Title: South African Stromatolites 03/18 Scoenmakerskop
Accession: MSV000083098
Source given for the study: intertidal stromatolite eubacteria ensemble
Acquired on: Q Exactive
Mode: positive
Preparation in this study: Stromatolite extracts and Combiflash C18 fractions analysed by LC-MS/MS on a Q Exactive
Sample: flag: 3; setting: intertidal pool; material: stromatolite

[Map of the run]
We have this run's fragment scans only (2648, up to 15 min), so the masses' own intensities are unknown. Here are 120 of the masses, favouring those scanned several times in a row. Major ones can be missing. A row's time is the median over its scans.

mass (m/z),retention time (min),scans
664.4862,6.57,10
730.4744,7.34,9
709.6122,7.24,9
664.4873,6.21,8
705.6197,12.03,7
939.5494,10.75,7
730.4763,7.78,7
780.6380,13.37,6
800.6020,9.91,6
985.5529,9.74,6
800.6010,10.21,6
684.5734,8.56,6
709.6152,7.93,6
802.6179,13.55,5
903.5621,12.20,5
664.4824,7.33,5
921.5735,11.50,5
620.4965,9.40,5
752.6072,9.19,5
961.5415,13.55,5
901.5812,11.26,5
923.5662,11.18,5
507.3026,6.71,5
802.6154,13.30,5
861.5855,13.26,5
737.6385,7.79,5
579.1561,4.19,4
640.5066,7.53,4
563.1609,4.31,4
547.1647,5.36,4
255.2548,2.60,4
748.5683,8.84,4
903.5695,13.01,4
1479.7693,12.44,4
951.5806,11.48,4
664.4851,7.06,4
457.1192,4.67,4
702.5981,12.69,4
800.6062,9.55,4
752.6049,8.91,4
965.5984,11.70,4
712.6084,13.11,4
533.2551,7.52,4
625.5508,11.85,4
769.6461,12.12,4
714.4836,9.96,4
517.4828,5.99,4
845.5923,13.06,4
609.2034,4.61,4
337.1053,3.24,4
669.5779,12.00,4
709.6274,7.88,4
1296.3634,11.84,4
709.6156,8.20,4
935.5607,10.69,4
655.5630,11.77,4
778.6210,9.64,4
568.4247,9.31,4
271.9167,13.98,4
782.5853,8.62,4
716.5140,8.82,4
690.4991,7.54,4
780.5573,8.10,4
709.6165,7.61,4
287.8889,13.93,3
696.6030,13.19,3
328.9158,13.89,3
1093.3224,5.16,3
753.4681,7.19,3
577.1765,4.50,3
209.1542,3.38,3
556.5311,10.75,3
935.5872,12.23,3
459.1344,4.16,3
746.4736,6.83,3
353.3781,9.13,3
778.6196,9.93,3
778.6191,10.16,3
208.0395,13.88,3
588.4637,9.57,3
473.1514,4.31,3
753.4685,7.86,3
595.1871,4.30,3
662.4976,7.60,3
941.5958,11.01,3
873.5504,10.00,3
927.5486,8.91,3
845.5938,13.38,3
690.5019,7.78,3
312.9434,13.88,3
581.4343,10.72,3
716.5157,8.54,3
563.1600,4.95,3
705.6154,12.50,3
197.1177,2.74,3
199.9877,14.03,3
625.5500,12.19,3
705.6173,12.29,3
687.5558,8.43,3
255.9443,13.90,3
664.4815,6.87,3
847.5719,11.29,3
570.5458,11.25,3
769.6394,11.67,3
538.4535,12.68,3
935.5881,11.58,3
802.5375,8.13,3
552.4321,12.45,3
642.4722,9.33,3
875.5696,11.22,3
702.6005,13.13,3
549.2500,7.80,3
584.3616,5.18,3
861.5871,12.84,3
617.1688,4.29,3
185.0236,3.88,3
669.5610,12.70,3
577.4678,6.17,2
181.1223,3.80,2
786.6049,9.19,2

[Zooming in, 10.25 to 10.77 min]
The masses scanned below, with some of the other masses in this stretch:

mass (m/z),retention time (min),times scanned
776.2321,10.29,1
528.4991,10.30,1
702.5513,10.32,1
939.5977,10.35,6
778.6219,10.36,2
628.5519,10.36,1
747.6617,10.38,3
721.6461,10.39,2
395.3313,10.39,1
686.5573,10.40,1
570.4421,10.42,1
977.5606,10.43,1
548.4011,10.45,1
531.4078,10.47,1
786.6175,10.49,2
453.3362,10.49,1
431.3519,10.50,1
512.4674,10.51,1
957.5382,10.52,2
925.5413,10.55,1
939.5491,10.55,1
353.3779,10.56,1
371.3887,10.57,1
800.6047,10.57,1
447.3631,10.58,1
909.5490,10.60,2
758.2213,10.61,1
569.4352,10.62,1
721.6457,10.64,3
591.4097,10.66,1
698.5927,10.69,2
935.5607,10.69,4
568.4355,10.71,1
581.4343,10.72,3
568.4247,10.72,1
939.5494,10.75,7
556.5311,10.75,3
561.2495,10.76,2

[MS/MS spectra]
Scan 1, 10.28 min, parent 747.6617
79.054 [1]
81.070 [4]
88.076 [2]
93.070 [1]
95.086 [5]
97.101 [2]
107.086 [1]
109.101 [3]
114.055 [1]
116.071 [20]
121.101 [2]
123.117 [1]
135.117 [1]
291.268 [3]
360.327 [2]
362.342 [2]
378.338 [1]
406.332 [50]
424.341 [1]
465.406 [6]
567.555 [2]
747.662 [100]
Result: By mass alone: 116.071 C5H10NO2+, 109.101 C8H13+, 95.086 C7H11+, 81.070 C6H9+. Ranked ion formulas (unconfirmed): C46H87N2O5+ 0.12.

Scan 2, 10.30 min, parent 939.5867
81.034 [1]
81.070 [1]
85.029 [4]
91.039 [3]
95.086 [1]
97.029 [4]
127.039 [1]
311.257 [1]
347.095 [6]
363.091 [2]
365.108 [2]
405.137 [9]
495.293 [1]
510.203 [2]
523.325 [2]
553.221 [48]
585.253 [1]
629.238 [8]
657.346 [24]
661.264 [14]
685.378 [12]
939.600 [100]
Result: By mass alone: 91.039 C3H7O3+, 85.029 C4H5O2+.

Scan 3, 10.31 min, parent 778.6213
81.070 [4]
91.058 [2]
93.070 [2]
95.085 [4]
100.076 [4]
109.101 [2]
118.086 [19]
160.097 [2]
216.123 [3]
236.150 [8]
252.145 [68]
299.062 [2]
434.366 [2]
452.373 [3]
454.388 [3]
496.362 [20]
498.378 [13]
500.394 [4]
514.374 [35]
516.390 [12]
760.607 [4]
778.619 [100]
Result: By mass alone: 118.086 C5H12NO2+, 95.085 C7H11+, 81.070 C6H9+.

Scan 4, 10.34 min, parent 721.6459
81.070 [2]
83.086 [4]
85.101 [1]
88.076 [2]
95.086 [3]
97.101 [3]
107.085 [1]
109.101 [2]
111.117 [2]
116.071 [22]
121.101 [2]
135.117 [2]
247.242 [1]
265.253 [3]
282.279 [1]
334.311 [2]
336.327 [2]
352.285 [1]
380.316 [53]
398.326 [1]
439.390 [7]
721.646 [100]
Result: By mass alone: 116.071 C5H10NO2+, 97.101 C7H13+, 95.086 C7H11+, 83.086 C6H11+. Ranked ion formulas (unconfirmed): C44H85N2O5+ 0.15.

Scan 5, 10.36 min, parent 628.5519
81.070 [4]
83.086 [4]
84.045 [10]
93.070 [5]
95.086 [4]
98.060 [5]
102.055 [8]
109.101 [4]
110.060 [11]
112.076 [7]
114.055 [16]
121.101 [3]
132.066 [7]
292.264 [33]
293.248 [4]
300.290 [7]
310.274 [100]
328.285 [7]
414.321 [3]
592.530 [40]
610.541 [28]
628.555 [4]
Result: A weak lead: Cer 37:1;O5, C37H73NO6, [M+H]+.
Annotated peaks:
628.555 C37H74NO6+ precursor
610.541 C37H72NO5+ loss of H2O
592.530 C37H70NO4+ loss of 2 H2O
328.285 C19H38NO3+
310.274 C19H36NO2+
300.290 C18H38NO2+
292.264 C19H34NO+
132.066 C5H10NO3+
114.055 C5H8NO2+
112.076 C6H10NO+
110.060 C6H8NO+
102.055 C4H8NO2+
98.060 C5H8NO+
93.070 C7H9+
84.045 C4H6NO+
81.070 C6H9+

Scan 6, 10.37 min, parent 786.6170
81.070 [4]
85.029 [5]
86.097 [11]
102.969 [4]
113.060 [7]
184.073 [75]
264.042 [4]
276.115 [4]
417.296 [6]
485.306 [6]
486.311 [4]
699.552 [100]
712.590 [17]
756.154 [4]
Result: By mass alone: 86.097 C5H12N+, 85.029 C4H5O2+.

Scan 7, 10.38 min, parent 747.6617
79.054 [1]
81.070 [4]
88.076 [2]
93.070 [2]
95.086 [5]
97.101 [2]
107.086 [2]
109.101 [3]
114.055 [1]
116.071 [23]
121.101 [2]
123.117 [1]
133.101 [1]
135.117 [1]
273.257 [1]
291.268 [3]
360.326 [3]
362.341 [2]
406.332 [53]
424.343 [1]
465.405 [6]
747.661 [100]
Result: By mass alone: 116.071 C5H10NO2+, 109.101 C8H13+, 95.086 C7H11+, 81.070 C6H9+. Ranked ion formulas (unconfirmed): C46H87N2O5+ 0.12.

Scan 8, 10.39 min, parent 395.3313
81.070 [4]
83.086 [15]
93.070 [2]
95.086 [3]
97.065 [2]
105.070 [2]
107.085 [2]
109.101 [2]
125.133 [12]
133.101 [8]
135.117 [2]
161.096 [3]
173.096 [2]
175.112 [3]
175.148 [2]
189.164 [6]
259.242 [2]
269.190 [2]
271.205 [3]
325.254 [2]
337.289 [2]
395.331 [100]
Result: Likely formula C28H42O ([M+H]+, ion C28H43O+). Likely class: Steroids and steroid derivatives.
Annotated peaks:
395.331 C28H43O+ precursor
337.289 C25H37+ loss of C3H6O
325.254 C23H33O+ loss of C5H10
271.205 C19H27O+ loss of C9H16
269.190 C19H25O+ loss of C9H18
259.242 C19H31+ loss of C9H12O
189.164 C14H21+
175.148 C13H19+
175.112 C12H15O+
173.096 C12H13O+
161.096 C11H13O+
135.117 C10H15+
133.101 C10H13+
125.133 C9H17+
109.101 C8H13+
107.085 C8H11+
105.070 C8H9+
97.065 C6H9O+
95.086 C7H11+
93.070 C7H9+
83.086 C6H11+
81.070 C6H9+
Possible structures for C28H42O [M+H]+ (probability):
CC(C)C(C)C=CC(C)C1CCC2C3C=CC4=CC(=O)CCC4(C)C3CCC12C (0.23)
CC(C)C(C)C=CC(C)C1CCCC23C=CC4=CC(=O)CCC4(C)C2CCC13C (0.06)
other (0.71)

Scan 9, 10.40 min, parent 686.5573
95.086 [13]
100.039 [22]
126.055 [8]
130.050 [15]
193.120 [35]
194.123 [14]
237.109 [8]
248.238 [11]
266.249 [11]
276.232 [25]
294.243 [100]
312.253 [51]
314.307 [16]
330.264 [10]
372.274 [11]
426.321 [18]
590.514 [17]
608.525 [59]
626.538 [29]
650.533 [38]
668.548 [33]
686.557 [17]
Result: Likely formula C39H75NO8 ([M+H]+, ion C39H76NO8+).
Annotated peaks:
686.557 C39H76NO8+ precursor
668.548 C39H74NO7+ loss of H2O
650.533 C39H72NO6+ loss of 2 H2O
626.538 C37H72NO6+ loss of C2H4O2
608.525 C37H70NO5+ loss of C2H6O3
590.514 C37H68NO4+
426.321 C24H44NO5+
372.274 C20H38NO5+
330.264 C18H36NO4+
314.307 C19H40NO2+
312.253 C18H34NO3+
294.243 C18H32NO2+
276.232 C18H30NO+
266.249 C17H32NO+
248.238 C17H30N+
130.050 C5H8NO3+
126.055 C6H8NO2+
100.039 C4H6NO2+
95.086 C7H11+

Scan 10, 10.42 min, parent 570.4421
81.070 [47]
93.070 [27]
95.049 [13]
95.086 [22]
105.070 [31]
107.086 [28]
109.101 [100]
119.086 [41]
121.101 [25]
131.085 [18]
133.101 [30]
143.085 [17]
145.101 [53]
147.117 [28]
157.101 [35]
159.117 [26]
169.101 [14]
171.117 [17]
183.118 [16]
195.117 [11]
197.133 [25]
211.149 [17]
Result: By mass alone: 171.117 C13H15+, 169.101 C13H13+, 159.117 C12H15+, 157.101 C12H13+, 147.117 C11H15+, 145.101 C11H13+, 143.085 C11H11+, 133.101 C10H13+, 131.085 C10H11+, 121.101 C9H13+, 119.086 C9H11+, 109.101 C8H13+, 107.086 C8H11+, 105.070 C8H9+, 95.086 C7H11+, 93.070 C7H9+, 81.070 C6H9+.

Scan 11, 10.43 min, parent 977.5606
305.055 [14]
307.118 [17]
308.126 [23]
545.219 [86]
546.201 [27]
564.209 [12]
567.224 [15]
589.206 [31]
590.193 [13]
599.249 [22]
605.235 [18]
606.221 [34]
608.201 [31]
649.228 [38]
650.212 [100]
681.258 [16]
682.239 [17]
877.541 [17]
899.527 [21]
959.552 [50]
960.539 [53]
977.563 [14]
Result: Neutral losses: NH3 to 960.539, H2O to 959.552.

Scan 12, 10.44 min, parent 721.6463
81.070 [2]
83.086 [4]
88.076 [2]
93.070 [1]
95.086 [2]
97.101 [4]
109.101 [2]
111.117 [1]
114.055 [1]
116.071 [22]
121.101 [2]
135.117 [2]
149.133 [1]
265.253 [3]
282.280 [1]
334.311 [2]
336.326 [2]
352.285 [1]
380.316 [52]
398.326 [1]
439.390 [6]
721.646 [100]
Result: By mass alone: 116.071 C5H10NO2+, 97.101 C7H13+, 83.086 C6H11+. Ranked ion formulas (unconfirmed): C44H85N2O5+ 0.20.

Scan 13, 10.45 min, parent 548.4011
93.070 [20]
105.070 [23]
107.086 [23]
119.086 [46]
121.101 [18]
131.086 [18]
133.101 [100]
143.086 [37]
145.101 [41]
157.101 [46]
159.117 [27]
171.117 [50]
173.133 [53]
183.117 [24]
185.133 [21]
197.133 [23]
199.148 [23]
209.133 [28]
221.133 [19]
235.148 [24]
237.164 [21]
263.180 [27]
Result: By mass alone: 173.133 C13H17+, 171.117 C13H15+, 159.117 C12H15+, 157.101 C12H13+, 145.101 C11H13+, 143.086 C11H11+, 133.101 C10H13+, 131.086 C10H11+, 121.101 C9H13+, 119.086 C9H11+, 107.086 C8H11+, 105.070 C8H9+, 93.070 C7H9+.

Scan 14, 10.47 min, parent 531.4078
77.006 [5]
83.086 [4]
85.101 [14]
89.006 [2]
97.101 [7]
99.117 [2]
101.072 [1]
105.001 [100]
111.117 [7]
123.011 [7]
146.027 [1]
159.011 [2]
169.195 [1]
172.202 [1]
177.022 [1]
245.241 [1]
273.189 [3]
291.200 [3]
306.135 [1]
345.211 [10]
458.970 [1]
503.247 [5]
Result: Likely formula C30H58O5S ([M+H]+, ion C30H59O5S+).
Annotated peaks:
345.211 C18H33O4S+ loss of C12H26O
123.011 C3H7O3S+
111.117 C8H15+
105.001 C3H5O2S+
97.101 C7H13+
85.101 C6H13+
83.086 C6H11+
77.006 C2H5OS+
Possible structures for C30H58O5S [M+H]+ (probability):
Didodecyl 3,3'-sulphinylbispropionate, CCCCCCCCCCCCOC(=O)CC[S+]([O-])CCC(=O)OCCCCCCCCCCCC (0.44)
CCCCCCCCCCCCOC(=O)CCSCCC(=O)OCCCCCCC(O)CCCCC (0.04)
CCCCCCCCCCCCOC(=O)CCSCC(O)C(=O)OCCCCCCCCCCCC (0.03)
CCCCCCCCCCCCOC(=O)CCSCCC(=O)OCCCCCCCCCCCCO (in silico) (0.03)
other (0.46)

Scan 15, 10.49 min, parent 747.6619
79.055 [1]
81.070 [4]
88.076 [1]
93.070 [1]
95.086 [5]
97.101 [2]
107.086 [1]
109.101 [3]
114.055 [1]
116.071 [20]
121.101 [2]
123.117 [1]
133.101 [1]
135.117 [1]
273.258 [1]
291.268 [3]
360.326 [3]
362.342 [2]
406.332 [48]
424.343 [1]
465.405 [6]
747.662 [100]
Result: By mass alone: 116.071 C5H10NO2+, 109.101 C8H13+, 95.086 C7H11+, 81.070 C6H9+. Ranked ion formulas (unconfirmed): C46H87N2O5+ 0.12.

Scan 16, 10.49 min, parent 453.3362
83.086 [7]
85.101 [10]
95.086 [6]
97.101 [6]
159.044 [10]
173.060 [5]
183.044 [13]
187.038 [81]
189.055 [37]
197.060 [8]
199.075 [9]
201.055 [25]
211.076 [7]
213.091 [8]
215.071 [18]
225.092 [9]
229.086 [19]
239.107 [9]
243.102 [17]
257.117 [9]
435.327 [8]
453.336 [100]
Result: Tentative composition C30H45O3+. Likely class: Prenol lipids.
Annotated peaks:
453.336 C30H45O3+ precursor
435.327 C30H43O2+ loss of H2O
257.117 C16H17O3+ loss of C14H28
243.102 C15H15O3+
239.107 C16H15O2+
229.086 C14H13O3+
225.092 C15H13O2+
215.071 C13H11O3+
213.091 C14H13O2+
211.076 C14H11O2+
201.055 C12H9O3+
199.075 C13H11O2+
197.060 C13H9O2+
189.055 C11H9O3+
187.038 C11H7O3+
183.044 C12H7O2+
173.060 C11H9O2+
159.044 C10H7O2+
97.101 C7H13+
95.086 C7H11+
85.101 C6H13+
83.086 C6H11+

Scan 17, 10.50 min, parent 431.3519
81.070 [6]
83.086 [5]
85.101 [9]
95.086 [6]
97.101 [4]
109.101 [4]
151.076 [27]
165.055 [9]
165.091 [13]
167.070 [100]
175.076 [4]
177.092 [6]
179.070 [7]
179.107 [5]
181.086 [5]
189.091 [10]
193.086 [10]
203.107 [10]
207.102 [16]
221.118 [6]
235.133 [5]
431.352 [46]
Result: Tentative composition C28H47O3+.
Annotated peaks:
431.352 C28H47O3+ precursor
235.133 C14H19O3+ loss of C14H28
221.118 C13H17O3+
207.102 C12H15O3+
203.107 C13H15O2+
193.086 C11H13O3+
189.091 C12H13O2+
181.086 C10H13O3+
179.107 C11H15O2+
179.070 C10H11O3+
177.092 C11H13O2+
175.076 C11H11O2+
167.070 C9H11O3+
165.091 C10H13O2+
165.055 C9H9O3+
151.076 C9H11O2+
109.101 C8H13+
97.101 C7H13+
95.086 C7H11+
85.101 C6H13+
83.086 C6H11+
81.070 C6H9+
Possible structures for C28H46O3 [M+H]+ (probability):
CC(=CCC1=C(O)C(C)=C(C)C(=O)C1=O)CCCC(C)CCCC(C)CCCC(C)C (0.14)
CC1=C(C)C2=C(CCC(C)(CCCC(C)CCCC(C)CCCC(C)C)O2)C(=O)C1=O (0.12)
other (0.74)

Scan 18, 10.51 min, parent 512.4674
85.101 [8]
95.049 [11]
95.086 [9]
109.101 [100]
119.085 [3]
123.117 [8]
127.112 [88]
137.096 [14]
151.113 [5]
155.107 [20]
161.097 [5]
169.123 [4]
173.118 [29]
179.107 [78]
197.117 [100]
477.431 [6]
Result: Likely formula C31H58O4 ([M+NH4]+, ion C31H62NO4+).
Annotated peaks:
477.431 C31H57O3+ loss of H2O + NH3
197.117 C11H17O3+
179.107 C11H15O2+
173.118 C9H17O3+
169.123 C10H17O2+
161.097 C11H13O+
155.107 C9H15O2+
151.113 C10H15O+
137.096 C9H13O+
127.112 C8H15O+
123.117 C9H15+
109.101 C8H13+
95.086 C7H11+
95.049 C6H7O+
85.101 C6H13+

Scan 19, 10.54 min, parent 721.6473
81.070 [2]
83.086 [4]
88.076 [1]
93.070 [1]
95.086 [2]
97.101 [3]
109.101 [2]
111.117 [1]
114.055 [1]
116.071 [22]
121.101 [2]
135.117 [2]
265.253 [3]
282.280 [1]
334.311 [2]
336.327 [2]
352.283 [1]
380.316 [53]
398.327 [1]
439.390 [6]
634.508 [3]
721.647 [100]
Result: By mass alone: 116.071 C5H10NO2+, 97.101 C7H13+, 83.086 C6H11+.

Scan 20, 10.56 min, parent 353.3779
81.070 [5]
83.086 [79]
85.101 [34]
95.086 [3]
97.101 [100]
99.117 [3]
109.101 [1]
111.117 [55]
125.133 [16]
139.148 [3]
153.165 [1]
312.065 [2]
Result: Likely formula C24H48O ([M+H]+, ion C24H49O+). Likely class: Fatty Acyls.
Annotated peaks:
125.133 C9H17+
111.117 C8H15+
97.101 C7H13+
85.101 C6H13+
83.086 C6H11+
81.070 C6H9+

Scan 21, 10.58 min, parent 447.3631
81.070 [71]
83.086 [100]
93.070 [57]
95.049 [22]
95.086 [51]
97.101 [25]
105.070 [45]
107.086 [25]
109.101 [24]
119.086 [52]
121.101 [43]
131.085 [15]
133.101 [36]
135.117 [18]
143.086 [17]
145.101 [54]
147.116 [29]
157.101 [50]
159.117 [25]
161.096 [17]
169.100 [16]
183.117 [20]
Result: Ranked ion formulas (unconfirmed): C32H47O+ 0.79. Assuming C32H47O+: assigned product ions: 183.117 C14H15+, 169.100 C13H13+, 161.096 C11H13O+, 159.117 C12H15+, 157.101 C12H13+, 147.116 C11H15+, 145.101 C11H13+, 143.086 C11H11+, 135.117 C10H15+, 133.101 C10H13+, 131.085 C10H11+, 121.101 C9H13+, 119.086 C9H11+, 109.101 C8H13+, 107.086 C8H11+, 105.070 C8H9+, 97.101 C7H13+, 95.086 C7H11+, 95.049 C6H7O+, 93.070 C7H9+, 83.086 C6H11+, 81.070 C6H9+.

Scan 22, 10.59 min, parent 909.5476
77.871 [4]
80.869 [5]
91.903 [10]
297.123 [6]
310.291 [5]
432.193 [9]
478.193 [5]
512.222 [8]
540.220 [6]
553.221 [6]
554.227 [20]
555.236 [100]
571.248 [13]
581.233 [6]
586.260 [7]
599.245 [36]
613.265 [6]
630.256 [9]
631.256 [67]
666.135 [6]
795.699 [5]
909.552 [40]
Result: Tentative composition C55H74N4NaO6+. A better scan would help confirm this.
Annotated peaks:
909.552 C55H74N4NaO6+ precursor
630.256 C36H37N3NaO6+
613.265 C37H38N2NaO5+
599.245 C39H35O6+
581.233 C37H34NaO5+
553.221 C33H30N4NaO3+
540.220 C36H30NO4+

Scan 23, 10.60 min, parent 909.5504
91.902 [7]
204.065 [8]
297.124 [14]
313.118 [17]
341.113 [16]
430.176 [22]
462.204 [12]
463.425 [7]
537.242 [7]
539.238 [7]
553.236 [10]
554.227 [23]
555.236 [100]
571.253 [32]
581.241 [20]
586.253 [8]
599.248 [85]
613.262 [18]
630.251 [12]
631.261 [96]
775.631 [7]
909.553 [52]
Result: Tentative composition C55H74N4NaO6+. A better scan would help confirm this.
Annotated peaks:
909.553 C55H74N4NaO6+ precursor
613.262 C40H37O6+
599.248 C36H36N2NaO5+
586.253 C36H37NNaO5+
555.236 C33H32N4NaO3+
539.238 C32H36NaO6+
204.065 C11H10NO3+

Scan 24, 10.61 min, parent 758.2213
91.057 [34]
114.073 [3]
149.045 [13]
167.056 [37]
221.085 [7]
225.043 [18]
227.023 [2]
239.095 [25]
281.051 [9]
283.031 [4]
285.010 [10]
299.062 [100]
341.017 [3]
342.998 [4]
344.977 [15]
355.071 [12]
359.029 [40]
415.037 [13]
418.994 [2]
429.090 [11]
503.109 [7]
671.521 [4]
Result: Reads as siloxane background ion.

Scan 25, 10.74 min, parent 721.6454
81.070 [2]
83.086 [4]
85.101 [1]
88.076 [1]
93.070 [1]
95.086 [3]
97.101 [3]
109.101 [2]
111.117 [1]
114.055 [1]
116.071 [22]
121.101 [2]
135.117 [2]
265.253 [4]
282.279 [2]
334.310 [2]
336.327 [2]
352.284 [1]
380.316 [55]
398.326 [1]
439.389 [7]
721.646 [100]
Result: By mass alone: 116.071 C5H10NO2+, 97.101 C7H13+, 83.086 C6H11+. Ranked ion formulas (unconfirmed): C44H85N2O5+ 0.16.

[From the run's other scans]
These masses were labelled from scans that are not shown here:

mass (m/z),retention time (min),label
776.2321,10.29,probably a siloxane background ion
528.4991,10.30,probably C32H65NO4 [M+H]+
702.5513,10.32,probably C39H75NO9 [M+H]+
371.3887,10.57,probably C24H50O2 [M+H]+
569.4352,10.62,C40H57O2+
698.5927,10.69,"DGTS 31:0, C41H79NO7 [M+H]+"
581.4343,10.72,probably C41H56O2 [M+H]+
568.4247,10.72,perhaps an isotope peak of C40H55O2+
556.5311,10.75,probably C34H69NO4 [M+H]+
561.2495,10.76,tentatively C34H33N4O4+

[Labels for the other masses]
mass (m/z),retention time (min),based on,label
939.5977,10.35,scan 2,no label
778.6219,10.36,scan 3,no label
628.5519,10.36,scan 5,"tentatively Cer 37:1;O5, C37H73NO6 [M+H]+"
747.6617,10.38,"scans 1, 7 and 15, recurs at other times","no label (perhaps background, or a peak's tail)"
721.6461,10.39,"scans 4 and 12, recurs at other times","no label (perhaps background, or a peak's tail)"
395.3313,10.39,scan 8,probably C28H42O [M+H]+
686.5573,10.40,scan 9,probably C39H75NO8 [M+H]+
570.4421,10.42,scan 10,no label
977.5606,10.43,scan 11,no label
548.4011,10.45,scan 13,no label
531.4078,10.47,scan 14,probably C30H58O5S [M+H]+
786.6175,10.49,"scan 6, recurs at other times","no label (perhaps background, or a peak's tail)"
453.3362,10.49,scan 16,tentatively C30H45O3+
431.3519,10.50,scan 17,tentatively C28H47O3+
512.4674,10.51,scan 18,probably C31H58O4 [M+NH4]+
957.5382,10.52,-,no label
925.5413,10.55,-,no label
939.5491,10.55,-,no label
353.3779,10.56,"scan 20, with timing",probably [M+H-H2O]+ of the molecule that gives 371.3887 (C24H50O2)
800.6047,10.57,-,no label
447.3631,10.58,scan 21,no label
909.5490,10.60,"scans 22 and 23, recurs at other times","tentatively C55H74N4NaO6+ (perhaps background, or a peak's tail)"
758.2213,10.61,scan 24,probably a siloxane background ion
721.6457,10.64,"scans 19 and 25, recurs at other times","no label (perhaps background, or a peak's tail)"
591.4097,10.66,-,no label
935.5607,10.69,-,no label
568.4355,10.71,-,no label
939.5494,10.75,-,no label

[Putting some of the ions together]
- At 10.57 min, 2 masses probably come from one molecule, C24H50O2: 371.3887 [M+H]+ and 353.3779 [M+H-H2O]+.